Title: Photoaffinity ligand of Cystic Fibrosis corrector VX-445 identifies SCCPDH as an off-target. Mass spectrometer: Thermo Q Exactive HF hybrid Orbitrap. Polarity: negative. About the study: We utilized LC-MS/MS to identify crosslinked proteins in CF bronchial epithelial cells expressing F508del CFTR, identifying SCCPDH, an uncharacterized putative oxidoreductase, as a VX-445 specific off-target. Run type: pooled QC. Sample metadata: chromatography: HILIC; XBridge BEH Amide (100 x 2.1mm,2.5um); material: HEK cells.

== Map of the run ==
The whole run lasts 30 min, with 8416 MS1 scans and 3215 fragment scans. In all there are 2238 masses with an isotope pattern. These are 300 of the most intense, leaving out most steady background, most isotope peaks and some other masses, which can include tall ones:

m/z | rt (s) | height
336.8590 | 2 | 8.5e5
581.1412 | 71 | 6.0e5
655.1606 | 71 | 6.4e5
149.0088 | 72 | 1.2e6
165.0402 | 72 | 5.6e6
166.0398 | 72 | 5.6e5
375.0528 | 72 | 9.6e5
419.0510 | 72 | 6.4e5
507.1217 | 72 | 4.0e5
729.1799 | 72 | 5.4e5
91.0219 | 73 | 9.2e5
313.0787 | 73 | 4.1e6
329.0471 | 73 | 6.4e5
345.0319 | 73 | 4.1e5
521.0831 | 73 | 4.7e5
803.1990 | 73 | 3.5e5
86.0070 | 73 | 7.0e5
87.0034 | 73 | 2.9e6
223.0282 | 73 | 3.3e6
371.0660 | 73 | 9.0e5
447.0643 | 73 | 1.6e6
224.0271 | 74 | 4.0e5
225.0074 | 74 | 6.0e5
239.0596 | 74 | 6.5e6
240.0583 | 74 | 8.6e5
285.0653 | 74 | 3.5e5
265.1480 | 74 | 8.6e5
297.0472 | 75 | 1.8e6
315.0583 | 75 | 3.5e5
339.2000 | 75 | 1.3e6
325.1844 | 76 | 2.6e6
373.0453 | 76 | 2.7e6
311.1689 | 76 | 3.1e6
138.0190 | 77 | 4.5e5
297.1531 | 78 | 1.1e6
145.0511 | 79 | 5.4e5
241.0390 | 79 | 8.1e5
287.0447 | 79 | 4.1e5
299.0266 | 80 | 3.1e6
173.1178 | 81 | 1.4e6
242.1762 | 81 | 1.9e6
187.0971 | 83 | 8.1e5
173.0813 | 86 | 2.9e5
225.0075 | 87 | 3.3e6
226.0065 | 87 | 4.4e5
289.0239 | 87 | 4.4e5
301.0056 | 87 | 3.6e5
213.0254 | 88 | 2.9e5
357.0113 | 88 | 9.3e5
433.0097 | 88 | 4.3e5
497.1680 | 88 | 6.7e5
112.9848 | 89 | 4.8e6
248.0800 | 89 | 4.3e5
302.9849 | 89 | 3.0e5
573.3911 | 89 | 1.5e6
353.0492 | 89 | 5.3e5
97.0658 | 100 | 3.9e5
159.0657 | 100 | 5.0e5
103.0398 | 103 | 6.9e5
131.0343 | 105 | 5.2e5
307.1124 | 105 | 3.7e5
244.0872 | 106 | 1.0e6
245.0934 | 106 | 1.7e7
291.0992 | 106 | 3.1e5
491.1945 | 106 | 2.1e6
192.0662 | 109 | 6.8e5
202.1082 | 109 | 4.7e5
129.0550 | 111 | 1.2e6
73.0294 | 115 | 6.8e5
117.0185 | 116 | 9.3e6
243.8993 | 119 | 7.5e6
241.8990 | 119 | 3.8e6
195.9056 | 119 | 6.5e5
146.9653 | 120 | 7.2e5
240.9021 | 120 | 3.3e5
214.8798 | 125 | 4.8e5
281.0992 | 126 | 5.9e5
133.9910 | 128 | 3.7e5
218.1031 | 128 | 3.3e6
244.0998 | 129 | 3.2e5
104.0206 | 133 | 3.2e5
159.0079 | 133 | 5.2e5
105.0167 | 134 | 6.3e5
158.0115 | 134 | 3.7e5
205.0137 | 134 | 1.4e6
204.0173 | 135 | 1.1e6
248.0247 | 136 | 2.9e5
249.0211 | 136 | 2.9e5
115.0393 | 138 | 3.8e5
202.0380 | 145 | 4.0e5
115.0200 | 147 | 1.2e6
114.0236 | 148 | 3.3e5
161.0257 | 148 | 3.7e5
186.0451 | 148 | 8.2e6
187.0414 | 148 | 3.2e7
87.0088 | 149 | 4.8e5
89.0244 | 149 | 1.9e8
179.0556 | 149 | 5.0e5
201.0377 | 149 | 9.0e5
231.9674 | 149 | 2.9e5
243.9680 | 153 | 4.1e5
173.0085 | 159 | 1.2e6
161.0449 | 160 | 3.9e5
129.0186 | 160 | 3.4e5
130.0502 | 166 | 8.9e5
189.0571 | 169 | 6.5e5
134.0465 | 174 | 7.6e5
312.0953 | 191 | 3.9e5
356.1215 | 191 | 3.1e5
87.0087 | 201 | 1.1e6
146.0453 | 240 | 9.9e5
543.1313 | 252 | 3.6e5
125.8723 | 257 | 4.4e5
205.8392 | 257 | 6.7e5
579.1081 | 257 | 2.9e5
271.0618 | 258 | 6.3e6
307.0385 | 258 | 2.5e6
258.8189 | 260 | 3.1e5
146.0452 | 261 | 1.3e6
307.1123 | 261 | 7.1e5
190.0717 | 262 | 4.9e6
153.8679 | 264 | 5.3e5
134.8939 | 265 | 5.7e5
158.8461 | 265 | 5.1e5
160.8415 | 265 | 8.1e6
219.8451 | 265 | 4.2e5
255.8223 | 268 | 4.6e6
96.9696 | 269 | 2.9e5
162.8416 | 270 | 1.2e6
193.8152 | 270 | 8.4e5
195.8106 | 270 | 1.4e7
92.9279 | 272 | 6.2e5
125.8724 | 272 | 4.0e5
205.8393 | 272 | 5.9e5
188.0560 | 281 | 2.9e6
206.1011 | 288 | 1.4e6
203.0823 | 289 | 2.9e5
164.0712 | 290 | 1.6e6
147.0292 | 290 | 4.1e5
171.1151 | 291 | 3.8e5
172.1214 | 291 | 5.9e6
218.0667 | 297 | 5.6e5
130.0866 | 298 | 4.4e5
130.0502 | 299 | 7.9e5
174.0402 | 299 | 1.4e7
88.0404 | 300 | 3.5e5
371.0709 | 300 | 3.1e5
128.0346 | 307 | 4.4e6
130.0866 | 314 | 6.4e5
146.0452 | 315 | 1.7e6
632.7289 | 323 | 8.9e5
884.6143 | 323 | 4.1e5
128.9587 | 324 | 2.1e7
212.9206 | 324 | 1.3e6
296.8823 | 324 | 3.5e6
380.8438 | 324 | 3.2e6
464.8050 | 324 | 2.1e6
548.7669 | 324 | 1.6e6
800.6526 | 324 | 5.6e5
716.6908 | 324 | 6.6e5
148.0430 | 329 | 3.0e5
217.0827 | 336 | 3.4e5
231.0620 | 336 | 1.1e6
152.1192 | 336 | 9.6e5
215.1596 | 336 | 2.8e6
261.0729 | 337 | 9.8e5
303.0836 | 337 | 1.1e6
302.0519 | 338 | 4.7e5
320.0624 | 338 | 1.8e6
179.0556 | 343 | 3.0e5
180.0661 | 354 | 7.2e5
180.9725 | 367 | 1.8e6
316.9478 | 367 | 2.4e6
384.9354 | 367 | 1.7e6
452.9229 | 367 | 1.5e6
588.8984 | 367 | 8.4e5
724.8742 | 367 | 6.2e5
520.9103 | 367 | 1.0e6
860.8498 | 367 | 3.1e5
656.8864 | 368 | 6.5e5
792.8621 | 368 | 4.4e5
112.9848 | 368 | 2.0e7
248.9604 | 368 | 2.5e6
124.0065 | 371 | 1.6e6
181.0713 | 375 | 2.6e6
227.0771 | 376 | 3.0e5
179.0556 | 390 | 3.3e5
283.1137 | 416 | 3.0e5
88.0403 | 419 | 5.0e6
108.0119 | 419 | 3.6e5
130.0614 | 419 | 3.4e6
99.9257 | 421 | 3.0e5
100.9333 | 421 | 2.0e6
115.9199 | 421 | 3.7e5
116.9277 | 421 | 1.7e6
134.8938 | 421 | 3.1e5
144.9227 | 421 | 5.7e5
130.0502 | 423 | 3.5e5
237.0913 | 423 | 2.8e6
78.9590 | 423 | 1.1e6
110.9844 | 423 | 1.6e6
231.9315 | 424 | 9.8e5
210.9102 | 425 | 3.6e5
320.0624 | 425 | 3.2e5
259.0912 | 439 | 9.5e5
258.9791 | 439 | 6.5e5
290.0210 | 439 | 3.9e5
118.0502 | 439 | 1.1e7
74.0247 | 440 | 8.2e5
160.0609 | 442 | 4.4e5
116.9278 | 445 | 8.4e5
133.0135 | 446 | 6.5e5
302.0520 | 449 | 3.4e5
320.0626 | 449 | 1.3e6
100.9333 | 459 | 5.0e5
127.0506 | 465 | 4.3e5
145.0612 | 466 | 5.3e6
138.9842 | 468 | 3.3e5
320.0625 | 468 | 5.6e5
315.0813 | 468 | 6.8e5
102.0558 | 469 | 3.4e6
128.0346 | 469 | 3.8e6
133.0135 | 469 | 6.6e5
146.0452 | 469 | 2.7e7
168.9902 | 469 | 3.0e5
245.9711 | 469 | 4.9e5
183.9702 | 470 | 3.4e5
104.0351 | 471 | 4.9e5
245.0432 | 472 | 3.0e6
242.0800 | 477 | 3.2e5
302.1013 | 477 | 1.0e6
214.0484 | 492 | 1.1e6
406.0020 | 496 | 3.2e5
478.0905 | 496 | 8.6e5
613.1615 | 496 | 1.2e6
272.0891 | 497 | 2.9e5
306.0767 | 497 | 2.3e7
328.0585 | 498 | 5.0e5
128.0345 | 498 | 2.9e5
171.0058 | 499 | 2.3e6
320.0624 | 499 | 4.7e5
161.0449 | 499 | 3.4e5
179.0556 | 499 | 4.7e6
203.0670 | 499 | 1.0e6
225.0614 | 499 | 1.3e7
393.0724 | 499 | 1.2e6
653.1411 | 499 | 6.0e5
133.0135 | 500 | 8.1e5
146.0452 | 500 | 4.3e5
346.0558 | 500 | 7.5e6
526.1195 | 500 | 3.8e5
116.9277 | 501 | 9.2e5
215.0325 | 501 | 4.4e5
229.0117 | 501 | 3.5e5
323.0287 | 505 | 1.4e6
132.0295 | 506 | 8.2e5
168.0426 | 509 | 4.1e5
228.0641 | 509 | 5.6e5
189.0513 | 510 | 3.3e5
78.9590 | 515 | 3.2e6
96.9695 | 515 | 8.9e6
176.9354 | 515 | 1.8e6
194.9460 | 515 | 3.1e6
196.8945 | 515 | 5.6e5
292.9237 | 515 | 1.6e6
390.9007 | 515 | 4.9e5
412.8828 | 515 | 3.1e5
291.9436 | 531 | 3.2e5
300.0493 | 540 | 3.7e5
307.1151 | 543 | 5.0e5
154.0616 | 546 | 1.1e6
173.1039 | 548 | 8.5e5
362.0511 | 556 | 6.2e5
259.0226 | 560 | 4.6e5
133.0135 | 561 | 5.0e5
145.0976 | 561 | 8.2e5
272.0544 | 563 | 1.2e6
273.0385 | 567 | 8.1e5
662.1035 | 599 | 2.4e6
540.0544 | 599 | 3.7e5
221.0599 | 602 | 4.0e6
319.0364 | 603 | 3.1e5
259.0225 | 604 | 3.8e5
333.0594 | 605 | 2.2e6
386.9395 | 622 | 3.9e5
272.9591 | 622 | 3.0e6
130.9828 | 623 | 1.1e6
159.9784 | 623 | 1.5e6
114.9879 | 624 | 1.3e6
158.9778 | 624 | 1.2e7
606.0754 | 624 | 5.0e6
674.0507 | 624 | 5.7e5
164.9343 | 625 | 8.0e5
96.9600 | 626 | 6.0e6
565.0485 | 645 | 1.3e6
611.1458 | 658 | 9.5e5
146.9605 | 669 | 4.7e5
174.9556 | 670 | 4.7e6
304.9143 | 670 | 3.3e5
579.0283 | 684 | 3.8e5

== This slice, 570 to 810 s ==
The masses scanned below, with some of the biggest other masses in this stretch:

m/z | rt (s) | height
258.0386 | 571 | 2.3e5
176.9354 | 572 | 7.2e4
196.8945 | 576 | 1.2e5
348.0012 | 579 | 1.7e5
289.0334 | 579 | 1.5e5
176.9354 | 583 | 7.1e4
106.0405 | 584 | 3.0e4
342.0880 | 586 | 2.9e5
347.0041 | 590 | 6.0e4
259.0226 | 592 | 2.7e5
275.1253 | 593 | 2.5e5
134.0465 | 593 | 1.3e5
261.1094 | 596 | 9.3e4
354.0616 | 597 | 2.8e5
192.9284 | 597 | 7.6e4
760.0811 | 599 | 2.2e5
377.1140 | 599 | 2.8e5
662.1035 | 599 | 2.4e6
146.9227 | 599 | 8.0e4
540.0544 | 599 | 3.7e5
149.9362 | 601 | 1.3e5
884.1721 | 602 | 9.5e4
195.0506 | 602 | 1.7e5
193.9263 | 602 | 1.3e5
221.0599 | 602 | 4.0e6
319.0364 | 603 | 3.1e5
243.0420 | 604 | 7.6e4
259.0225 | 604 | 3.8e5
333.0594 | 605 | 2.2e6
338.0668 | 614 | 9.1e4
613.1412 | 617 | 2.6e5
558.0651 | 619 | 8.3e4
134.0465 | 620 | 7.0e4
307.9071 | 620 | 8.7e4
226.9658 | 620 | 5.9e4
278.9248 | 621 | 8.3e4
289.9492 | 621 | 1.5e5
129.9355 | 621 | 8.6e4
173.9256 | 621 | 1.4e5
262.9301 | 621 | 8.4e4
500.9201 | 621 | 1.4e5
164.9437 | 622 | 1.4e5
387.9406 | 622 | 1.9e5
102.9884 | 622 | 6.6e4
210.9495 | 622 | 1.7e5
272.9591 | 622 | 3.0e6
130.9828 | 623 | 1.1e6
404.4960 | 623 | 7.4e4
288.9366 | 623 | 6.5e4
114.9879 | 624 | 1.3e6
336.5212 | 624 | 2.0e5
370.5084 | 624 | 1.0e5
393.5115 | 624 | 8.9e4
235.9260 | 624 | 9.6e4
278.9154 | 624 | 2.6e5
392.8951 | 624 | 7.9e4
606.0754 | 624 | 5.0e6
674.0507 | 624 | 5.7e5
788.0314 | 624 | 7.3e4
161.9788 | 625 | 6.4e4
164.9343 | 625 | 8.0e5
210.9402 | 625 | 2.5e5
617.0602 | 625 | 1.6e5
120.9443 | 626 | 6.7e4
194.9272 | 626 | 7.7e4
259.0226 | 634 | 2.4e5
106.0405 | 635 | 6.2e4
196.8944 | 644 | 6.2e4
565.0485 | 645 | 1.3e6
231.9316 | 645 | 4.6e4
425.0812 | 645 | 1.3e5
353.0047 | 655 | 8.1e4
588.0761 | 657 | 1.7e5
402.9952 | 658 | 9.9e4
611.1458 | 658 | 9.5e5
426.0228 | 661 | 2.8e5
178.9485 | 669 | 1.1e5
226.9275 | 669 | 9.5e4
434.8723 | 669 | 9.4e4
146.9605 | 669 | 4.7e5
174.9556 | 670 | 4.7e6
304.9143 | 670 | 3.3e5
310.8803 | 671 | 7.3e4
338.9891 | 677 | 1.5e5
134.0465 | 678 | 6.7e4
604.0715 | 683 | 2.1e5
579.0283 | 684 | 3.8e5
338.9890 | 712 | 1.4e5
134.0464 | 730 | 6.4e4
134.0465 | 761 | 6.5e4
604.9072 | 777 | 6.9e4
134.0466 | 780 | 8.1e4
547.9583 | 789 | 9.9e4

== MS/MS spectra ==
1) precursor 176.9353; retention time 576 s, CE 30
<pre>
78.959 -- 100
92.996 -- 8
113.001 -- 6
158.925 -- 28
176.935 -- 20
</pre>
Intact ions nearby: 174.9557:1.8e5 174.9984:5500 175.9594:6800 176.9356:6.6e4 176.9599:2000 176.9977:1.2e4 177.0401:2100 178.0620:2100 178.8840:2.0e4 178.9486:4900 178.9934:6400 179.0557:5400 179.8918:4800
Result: Likely inorganic or metal-containing ion.

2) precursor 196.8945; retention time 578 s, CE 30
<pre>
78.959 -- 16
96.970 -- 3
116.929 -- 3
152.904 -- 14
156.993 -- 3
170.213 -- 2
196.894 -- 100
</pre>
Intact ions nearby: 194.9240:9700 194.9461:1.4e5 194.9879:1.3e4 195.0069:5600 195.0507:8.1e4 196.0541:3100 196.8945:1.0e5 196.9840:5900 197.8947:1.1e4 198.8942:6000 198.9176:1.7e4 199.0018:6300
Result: Likely inorganic or metal-containing ion.

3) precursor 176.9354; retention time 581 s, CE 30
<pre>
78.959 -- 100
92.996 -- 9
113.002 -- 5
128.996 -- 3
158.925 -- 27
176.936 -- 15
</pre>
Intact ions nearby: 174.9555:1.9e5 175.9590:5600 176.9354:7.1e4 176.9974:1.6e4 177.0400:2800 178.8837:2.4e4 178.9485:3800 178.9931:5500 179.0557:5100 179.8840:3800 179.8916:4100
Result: Likely inorganic or metal-containing ion.

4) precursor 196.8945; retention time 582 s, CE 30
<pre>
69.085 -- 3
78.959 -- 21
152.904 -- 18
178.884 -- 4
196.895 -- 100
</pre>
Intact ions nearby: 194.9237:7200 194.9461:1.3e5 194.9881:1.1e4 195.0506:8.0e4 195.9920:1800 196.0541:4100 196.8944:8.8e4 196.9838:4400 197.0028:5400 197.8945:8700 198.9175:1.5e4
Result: Likely inorganic or metal-containing ion. This scan alone may not settle the call.

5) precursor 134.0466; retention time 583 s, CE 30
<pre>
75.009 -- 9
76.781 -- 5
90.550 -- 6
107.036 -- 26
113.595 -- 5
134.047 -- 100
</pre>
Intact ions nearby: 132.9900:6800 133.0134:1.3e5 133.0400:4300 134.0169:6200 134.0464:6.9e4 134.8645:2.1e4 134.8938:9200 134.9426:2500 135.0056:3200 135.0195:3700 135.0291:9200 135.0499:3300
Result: C5H4N5-; most likely C5H5N5 as [M-H]-. No structure assigned.
Candidates for C5H5N5 [M-H]-, with the chance of each: Adenine, Nc1nc[nH]c2ncnc1-2 (0.30); other (0.70)
Assigned peaks: 107.036 C4H3N4-; 134.047 precursor

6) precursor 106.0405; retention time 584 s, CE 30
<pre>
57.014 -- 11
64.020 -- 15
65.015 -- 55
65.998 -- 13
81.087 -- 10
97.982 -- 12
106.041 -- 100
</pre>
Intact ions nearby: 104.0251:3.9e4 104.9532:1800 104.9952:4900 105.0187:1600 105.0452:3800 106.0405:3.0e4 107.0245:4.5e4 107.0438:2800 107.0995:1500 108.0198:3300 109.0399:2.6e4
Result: C5H4N3-; most likely C5H5N3 as [M-H]-. No structure assigned. This scan alone may not settle the call.
Candidates for C5H5N3 [M-H]-, with the chance of each: 2-(1-aminoethylidene)propanedinitrile, CC(N)=C(C#N)C#N (0.11); 5-methyl-1H-imidazole-4-carbonitrile, Cc1[nH]cnc1C#N (0.03); other (0.86)
Assigned peaks: 64.020 C4H2N-; 65.015 C3HN2-; 106.041 precursor

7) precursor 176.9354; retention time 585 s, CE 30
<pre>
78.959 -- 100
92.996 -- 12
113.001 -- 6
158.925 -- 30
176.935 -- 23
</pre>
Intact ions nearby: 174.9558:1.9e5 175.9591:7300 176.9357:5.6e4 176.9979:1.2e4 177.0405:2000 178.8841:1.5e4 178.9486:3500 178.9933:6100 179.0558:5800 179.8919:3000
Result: Likely inorganic or metal-containing ion.

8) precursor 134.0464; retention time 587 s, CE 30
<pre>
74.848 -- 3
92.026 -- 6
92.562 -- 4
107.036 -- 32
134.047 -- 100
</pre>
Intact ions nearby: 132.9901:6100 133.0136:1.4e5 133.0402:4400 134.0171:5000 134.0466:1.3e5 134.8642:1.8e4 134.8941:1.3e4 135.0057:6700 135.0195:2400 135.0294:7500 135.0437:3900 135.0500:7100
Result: C5H4N5-; most likely C5H5N5 as [M-H]-. No structure assigned. This scan alone may not settle the call.
Candidates for C5H5N5 [M-H]-, with the chance of each: Adenine, Nc1nc[nH]c2ncnc1-2 (0.43); 1H-Pyrazolo[3,4-d]pyrimidin-4-amine, Nc1ncnc2[nH]ncc12 (0.10); 4-amino-1H-imidazole-5-carboximidoyl isocyanide, [C-]#[N+]C(=N)c1[nH]cnc1N (0.03); other (0.44)
Assigned peaks: 92.026 C4H2N3-; 107.036 C4H3N4-; 134.047 precursor

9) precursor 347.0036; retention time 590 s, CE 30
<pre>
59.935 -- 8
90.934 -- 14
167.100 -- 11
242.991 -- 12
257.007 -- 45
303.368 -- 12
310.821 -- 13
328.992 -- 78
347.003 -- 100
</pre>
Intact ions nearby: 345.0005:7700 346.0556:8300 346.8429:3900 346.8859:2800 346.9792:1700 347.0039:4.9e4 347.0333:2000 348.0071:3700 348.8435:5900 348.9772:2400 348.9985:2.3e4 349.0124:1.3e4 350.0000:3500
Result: Precursor loses H2O to 328.992. Tentative formulas, best first: C8H12O13P- 0.65; C10H8ClN4O8- 0.26. Top candidate: [M-H]- of C8H13O13P. Assuming C8H12O13P-: fragment formulas: 328.992 C8H10O12P-, 257.007 C6H10O9P-, 242.991 C5H8O9P-. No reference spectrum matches.

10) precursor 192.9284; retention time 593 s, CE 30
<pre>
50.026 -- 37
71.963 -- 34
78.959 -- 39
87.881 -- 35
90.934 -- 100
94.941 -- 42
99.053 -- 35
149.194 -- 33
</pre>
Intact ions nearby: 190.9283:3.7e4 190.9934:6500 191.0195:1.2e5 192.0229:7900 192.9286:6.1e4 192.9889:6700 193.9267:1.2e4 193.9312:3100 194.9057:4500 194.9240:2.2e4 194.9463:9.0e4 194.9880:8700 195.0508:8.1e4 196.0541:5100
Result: Likely inorganic or metal-containing ion.

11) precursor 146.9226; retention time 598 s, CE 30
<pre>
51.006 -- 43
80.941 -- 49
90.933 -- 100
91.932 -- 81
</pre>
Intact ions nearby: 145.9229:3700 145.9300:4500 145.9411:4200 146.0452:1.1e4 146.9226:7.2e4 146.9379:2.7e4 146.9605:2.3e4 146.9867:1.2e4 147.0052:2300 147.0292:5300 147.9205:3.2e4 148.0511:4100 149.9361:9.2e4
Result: Likely inorganic or metal-containing ion. The spectrum may be mixed.

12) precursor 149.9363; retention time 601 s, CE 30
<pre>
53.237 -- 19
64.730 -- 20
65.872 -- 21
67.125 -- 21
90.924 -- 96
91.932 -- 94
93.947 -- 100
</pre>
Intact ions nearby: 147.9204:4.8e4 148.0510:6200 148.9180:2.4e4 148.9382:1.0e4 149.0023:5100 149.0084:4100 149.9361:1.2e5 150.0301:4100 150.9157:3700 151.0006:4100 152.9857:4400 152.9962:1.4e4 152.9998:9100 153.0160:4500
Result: Likely inorganic or metal-containing ion.

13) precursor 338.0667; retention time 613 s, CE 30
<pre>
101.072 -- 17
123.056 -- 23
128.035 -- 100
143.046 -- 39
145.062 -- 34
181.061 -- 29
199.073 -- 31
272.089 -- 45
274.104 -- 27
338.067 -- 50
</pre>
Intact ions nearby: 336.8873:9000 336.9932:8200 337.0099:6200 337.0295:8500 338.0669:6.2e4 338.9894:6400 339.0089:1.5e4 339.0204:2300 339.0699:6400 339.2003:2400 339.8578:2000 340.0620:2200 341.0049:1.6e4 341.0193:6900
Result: Likely NC(CCC(=O)NC(CS(=O)O)C(=O)NCC(=O)O)C(=O)O or a close isomer (C10H17N3O8S, [M-H]-). Likely class: Carboxylic acids and derivatives.
Assigned peaks: 101.072 C4H9N2O-; 123.056 C6H7N2O-; 128.035 C5H6NO3-; 143.046 C5H7N2O3-; 145.062 C5H9N2O3-; 181.061 C8H9N2O3-; 199.073 C8H11N2O4-; 272.089 C10H14N3O6-; 274.104 C10H16N3O6-; 338.067 precursor

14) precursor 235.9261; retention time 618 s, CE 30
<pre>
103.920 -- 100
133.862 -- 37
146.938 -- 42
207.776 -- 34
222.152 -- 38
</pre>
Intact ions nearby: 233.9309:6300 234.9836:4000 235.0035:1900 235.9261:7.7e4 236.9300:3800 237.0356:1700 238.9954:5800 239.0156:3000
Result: Likely inorganic or metal-containing ion.

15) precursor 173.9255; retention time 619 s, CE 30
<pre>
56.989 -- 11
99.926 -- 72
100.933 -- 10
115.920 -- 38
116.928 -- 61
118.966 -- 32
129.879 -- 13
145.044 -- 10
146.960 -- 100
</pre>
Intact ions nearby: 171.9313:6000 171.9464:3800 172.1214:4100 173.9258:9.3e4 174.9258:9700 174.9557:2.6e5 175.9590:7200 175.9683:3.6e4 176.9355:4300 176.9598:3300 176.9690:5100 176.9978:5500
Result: Likely inorganic or metal-containing ion.

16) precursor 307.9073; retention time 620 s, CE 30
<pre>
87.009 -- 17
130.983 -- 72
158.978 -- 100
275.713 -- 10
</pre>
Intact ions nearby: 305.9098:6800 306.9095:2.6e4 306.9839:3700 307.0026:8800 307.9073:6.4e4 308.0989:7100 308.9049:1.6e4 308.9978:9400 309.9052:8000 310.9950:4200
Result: Likely inorganic or metal-containing ion.

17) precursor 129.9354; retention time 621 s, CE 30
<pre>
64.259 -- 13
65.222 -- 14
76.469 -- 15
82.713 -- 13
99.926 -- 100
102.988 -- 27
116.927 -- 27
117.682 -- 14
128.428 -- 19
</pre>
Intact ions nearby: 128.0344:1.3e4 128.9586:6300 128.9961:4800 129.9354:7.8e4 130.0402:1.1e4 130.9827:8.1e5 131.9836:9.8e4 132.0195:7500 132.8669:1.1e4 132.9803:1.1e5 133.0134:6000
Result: Likely inorganic or metal-containing ion.

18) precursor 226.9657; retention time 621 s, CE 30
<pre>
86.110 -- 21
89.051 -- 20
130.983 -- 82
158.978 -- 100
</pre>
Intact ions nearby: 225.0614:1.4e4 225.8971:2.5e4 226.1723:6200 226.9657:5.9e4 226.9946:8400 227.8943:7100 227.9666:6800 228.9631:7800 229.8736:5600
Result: Likely inorganic or metal-containing ion.

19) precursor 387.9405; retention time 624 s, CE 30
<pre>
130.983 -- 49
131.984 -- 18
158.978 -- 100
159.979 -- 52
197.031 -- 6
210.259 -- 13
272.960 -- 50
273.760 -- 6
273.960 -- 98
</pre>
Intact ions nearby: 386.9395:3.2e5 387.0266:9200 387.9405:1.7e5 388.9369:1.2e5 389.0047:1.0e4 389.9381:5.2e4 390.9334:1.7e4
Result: Likely inorganic or metal-containing ion.

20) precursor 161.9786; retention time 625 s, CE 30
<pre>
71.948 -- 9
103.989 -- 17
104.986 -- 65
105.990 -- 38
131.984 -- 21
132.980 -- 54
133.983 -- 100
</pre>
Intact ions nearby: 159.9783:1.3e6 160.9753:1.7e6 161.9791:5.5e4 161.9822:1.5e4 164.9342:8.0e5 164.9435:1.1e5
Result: Likely inorganic or metal-containing ion.

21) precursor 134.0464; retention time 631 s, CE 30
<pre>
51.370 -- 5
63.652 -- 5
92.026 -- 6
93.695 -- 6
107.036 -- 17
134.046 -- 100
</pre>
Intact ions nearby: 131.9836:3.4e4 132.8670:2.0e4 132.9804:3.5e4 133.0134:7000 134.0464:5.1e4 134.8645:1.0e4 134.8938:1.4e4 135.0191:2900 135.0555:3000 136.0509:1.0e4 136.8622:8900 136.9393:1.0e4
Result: C5H4N5-; most likely C5H5N5 as [M-H]-. No structure assigned. This scan alone may not settle the call.
Candidates for C5H5N5 [M-H]-, with the chance of each: Adenine, Nc1nc[nH]c2ncnc1-2 (0.39); other (0.61)
Assigned peaks: 92.026 C4H2N3-; 107.036 C4H3N4-; 134.046 precursor

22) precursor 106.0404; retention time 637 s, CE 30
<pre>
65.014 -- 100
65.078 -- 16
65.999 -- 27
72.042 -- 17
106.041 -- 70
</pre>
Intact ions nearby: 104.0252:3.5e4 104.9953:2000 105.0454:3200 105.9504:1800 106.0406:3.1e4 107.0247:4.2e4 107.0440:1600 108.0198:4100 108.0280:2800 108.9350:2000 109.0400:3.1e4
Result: Tentative composition C5H4N3-.
Assigned peaks: 65.014 C3HN2-; 106.041 precursor

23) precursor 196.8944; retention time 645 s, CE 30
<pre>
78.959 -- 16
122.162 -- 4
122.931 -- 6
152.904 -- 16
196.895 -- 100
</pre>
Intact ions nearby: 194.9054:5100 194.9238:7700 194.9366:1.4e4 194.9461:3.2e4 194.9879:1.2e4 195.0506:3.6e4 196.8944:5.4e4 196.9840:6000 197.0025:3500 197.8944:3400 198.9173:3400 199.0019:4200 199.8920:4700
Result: Likely inorganic or metal-containing ion.

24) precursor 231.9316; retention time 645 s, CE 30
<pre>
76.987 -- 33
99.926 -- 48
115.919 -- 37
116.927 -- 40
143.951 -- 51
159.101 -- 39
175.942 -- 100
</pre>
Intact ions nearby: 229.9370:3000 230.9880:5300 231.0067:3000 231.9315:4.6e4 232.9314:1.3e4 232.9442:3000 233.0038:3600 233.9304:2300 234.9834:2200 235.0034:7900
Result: Likely inorganic or metal-containing ion.

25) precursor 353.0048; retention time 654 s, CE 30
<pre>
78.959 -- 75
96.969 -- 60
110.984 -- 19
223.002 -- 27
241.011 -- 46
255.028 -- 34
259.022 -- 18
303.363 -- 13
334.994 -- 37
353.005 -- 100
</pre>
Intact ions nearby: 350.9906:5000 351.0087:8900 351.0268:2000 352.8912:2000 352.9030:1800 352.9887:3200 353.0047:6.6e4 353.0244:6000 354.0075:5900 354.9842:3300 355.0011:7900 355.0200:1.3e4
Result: Composition C7H15O12P2-; not identified further. Likely class: Organooxygen compounds.
Assigned peaks: 78.959 O3P-; 96.969 H2O4P-; 110.984 CH4O4P-; 223.002 C6H8O7P-; 241.011 C6H10O8P-; 255.028 C7H12O8P-; 259.022 C6H12O9P-; 334.994 C7H13O11P2-; 353.005 precursor

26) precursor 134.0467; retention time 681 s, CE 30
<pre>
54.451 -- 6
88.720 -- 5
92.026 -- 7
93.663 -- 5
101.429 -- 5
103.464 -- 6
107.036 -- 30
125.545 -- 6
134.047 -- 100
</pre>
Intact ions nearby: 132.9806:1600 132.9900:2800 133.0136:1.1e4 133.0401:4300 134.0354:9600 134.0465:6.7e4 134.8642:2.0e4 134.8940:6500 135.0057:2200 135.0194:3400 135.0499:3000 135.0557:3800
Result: C5H4N5-; most likely C5H5N5 as [M-H]-. No structure assigned. This scan alone may not settle the call.
Candidates for C5H5N5 [M-H]-, with the chance of each: Adenine, Nc1nc[nH]c2ncnc1-2 (0.36); 1H-Pyrazolo[3,4-d]pyrimidin-4-amine, Nc1ncnc2[nH]ncc12 (0.05); other (0.59)
Assigned peaks: 92.026 C4H2N3-; 107.036 C4H3N4-; 134.047 precursor

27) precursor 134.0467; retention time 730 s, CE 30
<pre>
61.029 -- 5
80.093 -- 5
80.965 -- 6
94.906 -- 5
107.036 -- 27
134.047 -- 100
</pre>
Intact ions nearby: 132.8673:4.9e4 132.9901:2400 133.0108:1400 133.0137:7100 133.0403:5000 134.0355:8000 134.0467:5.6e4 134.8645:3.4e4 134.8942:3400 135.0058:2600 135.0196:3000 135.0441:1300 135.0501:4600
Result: C5H4N5-; most likely C5H5N5 as [M-H]-. No structure assigned.
Candidates for C5H5N5 [M-H]-, with the chance of each: Adenine, Nc1nc[nH]c2ncnc1-2 (0.49); 1H-Pyrazolo[3,4-d]pyrimidin-4-amine, Nc1ncnc2[nH]ncc12 (0.04); other (0.47)
Assigned peaks: 107.036 C4H3N4-; 134.047 precursor

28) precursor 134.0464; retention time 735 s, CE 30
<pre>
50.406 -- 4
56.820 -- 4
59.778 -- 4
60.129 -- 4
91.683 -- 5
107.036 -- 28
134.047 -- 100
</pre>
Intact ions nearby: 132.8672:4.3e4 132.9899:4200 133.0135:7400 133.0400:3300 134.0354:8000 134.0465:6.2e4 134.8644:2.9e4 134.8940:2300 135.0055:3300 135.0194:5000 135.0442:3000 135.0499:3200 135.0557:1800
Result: C5H4N5-; most likely C5H5N5 as [M-H]-. No structure assigned. This scan alone may not settle the call.
Candidates for C5H5N5 [M-H]-, with the chance of each: Adenine, Nc1nc[nH]c2ncnc1-2 (0.44); 1H-Pyrazolo[3,4-d]pyrimidin-4-amine, Nc1ncnc2[nH]ncc12 (0.11); other (0.45)
Assigned peaks: 107.036 C4H3N4-; 134.047 precursor

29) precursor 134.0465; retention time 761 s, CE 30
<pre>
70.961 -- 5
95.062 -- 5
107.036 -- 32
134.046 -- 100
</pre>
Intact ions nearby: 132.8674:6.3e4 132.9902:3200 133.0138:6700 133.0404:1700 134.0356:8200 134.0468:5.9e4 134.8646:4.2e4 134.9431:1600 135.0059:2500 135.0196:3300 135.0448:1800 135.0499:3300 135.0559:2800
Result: C5H4N5-; most likely C5H5N5 as [M-H]-. No structure assigned.
Candidates for C5H5N5 [M-H]-, with the chance of each: Adenine, Nc1nc[nH]c2ncnc1-2 (0.48); other (0.52)
Assigned peaks: 107.036 C4H3N4-; 134.046 precursor

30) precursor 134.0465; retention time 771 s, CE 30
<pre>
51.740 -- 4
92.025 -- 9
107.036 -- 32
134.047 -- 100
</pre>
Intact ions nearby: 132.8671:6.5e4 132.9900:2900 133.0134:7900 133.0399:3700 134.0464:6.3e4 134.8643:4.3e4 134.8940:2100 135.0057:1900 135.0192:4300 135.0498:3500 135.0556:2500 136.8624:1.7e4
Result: C5H4N5-; most likely C5H5N5 as [M-H]-. No structure assigned. This scan alone may not settle the call.
Candidates for C5H5N5 [M-H]-, with the chance of each: Adenine, Nc1nc[nH]c2ncnc1-2 (0.39); other (0.61)
Assigned peaks: 92.025 C4H2N3-; 107.036 C4H3N4-; 134.047 precursor

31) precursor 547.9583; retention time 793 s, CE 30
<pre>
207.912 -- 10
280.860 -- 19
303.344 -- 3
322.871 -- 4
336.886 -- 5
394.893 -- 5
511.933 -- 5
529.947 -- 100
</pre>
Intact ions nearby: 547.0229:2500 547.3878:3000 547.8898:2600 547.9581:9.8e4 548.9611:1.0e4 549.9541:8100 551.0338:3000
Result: Likely inorganic or metal-containing ion.

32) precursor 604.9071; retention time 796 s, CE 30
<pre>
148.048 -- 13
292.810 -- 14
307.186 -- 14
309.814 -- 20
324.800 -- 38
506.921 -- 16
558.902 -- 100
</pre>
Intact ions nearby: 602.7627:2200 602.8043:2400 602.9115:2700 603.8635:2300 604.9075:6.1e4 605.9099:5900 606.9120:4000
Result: Likely inorganic or metal-containing ion.

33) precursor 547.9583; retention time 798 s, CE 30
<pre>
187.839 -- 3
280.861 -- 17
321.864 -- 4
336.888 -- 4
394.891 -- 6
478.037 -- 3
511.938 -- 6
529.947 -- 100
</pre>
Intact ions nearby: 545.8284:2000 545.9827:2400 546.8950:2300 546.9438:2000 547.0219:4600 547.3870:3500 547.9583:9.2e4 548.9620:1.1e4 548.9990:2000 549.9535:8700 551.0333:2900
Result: Likely inorganic or metal-containing ion.

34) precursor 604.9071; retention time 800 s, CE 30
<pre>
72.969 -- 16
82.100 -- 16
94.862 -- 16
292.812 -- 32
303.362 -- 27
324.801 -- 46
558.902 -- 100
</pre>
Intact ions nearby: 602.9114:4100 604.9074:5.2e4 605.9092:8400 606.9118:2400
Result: Likely inorganic or metal-containing ion.

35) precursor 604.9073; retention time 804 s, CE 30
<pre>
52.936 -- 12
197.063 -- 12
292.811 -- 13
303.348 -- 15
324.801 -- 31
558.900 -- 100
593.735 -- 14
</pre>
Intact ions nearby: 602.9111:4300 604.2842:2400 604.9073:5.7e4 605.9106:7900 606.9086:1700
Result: Likely inorganic or metal-containing ion.

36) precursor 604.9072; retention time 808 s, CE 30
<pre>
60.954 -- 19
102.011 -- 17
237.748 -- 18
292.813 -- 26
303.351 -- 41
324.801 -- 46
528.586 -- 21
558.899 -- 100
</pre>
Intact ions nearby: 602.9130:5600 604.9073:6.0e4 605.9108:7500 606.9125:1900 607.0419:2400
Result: Likely inorganic or metal-containing ion.

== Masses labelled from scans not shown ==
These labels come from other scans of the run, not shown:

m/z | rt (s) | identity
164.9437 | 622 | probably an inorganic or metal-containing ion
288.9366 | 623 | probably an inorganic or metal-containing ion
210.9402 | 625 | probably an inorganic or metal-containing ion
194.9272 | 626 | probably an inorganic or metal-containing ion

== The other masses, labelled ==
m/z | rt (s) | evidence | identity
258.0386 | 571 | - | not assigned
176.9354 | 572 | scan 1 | probably an inorganic or metal-containing ion
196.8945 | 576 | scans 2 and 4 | probably an inorganic or metal-containing ion
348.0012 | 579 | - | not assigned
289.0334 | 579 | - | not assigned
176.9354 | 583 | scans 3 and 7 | probably an inorganic or metal-containing ion
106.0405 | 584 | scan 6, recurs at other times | probably C5H5N3 [M-H]- (perhaps background, or a peak's tail)
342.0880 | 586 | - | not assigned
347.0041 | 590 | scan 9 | not assigned
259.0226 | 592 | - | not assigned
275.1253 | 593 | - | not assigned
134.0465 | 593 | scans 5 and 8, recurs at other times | probably C5H5N5 [M-H]- (perhaps background, or a peak's tail)
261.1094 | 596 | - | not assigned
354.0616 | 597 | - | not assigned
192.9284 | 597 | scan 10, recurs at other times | probably an inorganic or metal-containing ion (perhaps background, or a peak's tail)
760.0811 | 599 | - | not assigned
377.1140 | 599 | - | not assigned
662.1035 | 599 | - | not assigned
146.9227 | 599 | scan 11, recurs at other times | probably an inorganic or metal-containing ion (perhaps background, or a peak's tail)
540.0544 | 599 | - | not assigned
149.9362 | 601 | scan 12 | probably an inorganic or metal-containing ion
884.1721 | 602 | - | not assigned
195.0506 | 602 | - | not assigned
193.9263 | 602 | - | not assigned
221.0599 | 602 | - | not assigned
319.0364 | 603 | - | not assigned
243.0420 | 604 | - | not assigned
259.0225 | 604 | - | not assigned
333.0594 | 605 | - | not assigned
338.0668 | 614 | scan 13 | likely NC(CCC(=O)NC(CS(=O)O)C(=O)NCC(=O)O)C(=O)O or an isomer, C10H17N3O8S [M-H]-
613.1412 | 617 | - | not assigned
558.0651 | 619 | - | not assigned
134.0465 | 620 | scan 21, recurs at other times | probably C5H5N5 [M-H]- (perhaps background, or a peak's tail)
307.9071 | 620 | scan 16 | probably an inorganic or metal-containing ion
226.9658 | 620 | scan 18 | probably an inorganic or metal-containing ion
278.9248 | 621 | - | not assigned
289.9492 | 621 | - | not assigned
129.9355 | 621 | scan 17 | probably an inorganic or metal-containing ion
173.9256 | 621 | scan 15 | probably an inorganic or metal-containing ion
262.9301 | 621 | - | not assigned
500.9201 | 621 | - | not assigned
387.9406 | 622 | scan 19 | probably an inorganic or metal-containing ion
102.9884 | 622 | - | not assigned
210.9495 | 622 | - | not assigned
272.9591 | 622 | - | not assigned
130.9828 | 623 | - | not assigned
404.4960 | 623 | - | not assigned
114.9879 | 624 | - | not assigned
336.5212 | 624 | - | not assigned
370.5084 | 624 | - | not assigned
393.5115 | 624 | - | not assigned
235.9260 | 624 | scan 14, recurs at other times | probably an inorganic or metal-containing ion (perhaps background, or a peak's tail)
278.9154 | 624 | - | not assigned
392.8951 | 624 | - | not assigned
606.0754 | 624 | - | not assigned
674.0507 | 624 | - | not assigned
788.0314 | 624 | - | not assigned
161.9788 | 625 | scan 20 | probably an inorganic or metal-containing ion
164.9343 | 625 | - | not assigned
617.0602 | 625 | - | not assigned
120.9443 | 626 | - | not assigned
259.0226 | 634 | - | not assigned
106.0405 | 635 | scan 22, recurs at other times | tentatively C5H4N3- (perhaps background, or a peak's tail)
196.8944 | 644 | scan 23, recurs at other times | probably an inorganic or metal-containing ion (perhaps background, or a peak's tail)
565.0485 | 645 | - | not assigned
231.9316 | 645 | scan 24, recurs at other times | probably an inorganic or metal-containing ion (perhaps background, or a peak's tail)
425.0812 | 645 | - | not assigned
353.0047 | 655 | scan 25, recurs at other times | C7H15O12P2- (perhaps background, or a peak's tail)
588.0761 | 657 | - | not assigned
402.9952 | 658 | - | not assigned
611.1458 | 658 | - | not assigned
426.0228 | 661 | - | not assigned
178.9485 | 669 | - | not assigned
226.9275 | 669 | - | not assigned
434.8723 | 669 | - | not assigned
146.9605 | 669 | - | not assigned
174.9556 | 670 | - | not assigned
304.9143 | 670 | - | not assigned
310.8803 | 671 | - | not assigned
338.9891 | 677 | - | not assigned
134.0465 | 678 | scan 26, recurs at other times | probably C5H5N5 [M-H]- (perhaps background, or a peak's tail)
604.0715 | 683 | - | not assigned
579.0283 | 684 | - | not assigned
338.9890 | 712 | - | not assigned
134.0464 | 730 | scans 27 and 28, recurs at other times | probably C5H5N5 [M-H]- (perhaps background, or a peak's tail)
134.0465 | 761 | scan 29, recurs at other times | probably C5H5N5 [M-H]- (perhaps background, or a peak's tail)
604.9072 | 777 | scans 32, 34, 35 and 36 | probably an inorganic or metal-containing ion
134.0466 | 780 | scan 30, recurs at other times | probably C5H5N5 [M-H]- (perhaps background, or a peak's tail)
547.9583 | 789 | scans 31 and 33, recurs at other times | probably an inorganic or metal-containing ion (perhaps background, or a peak's tail)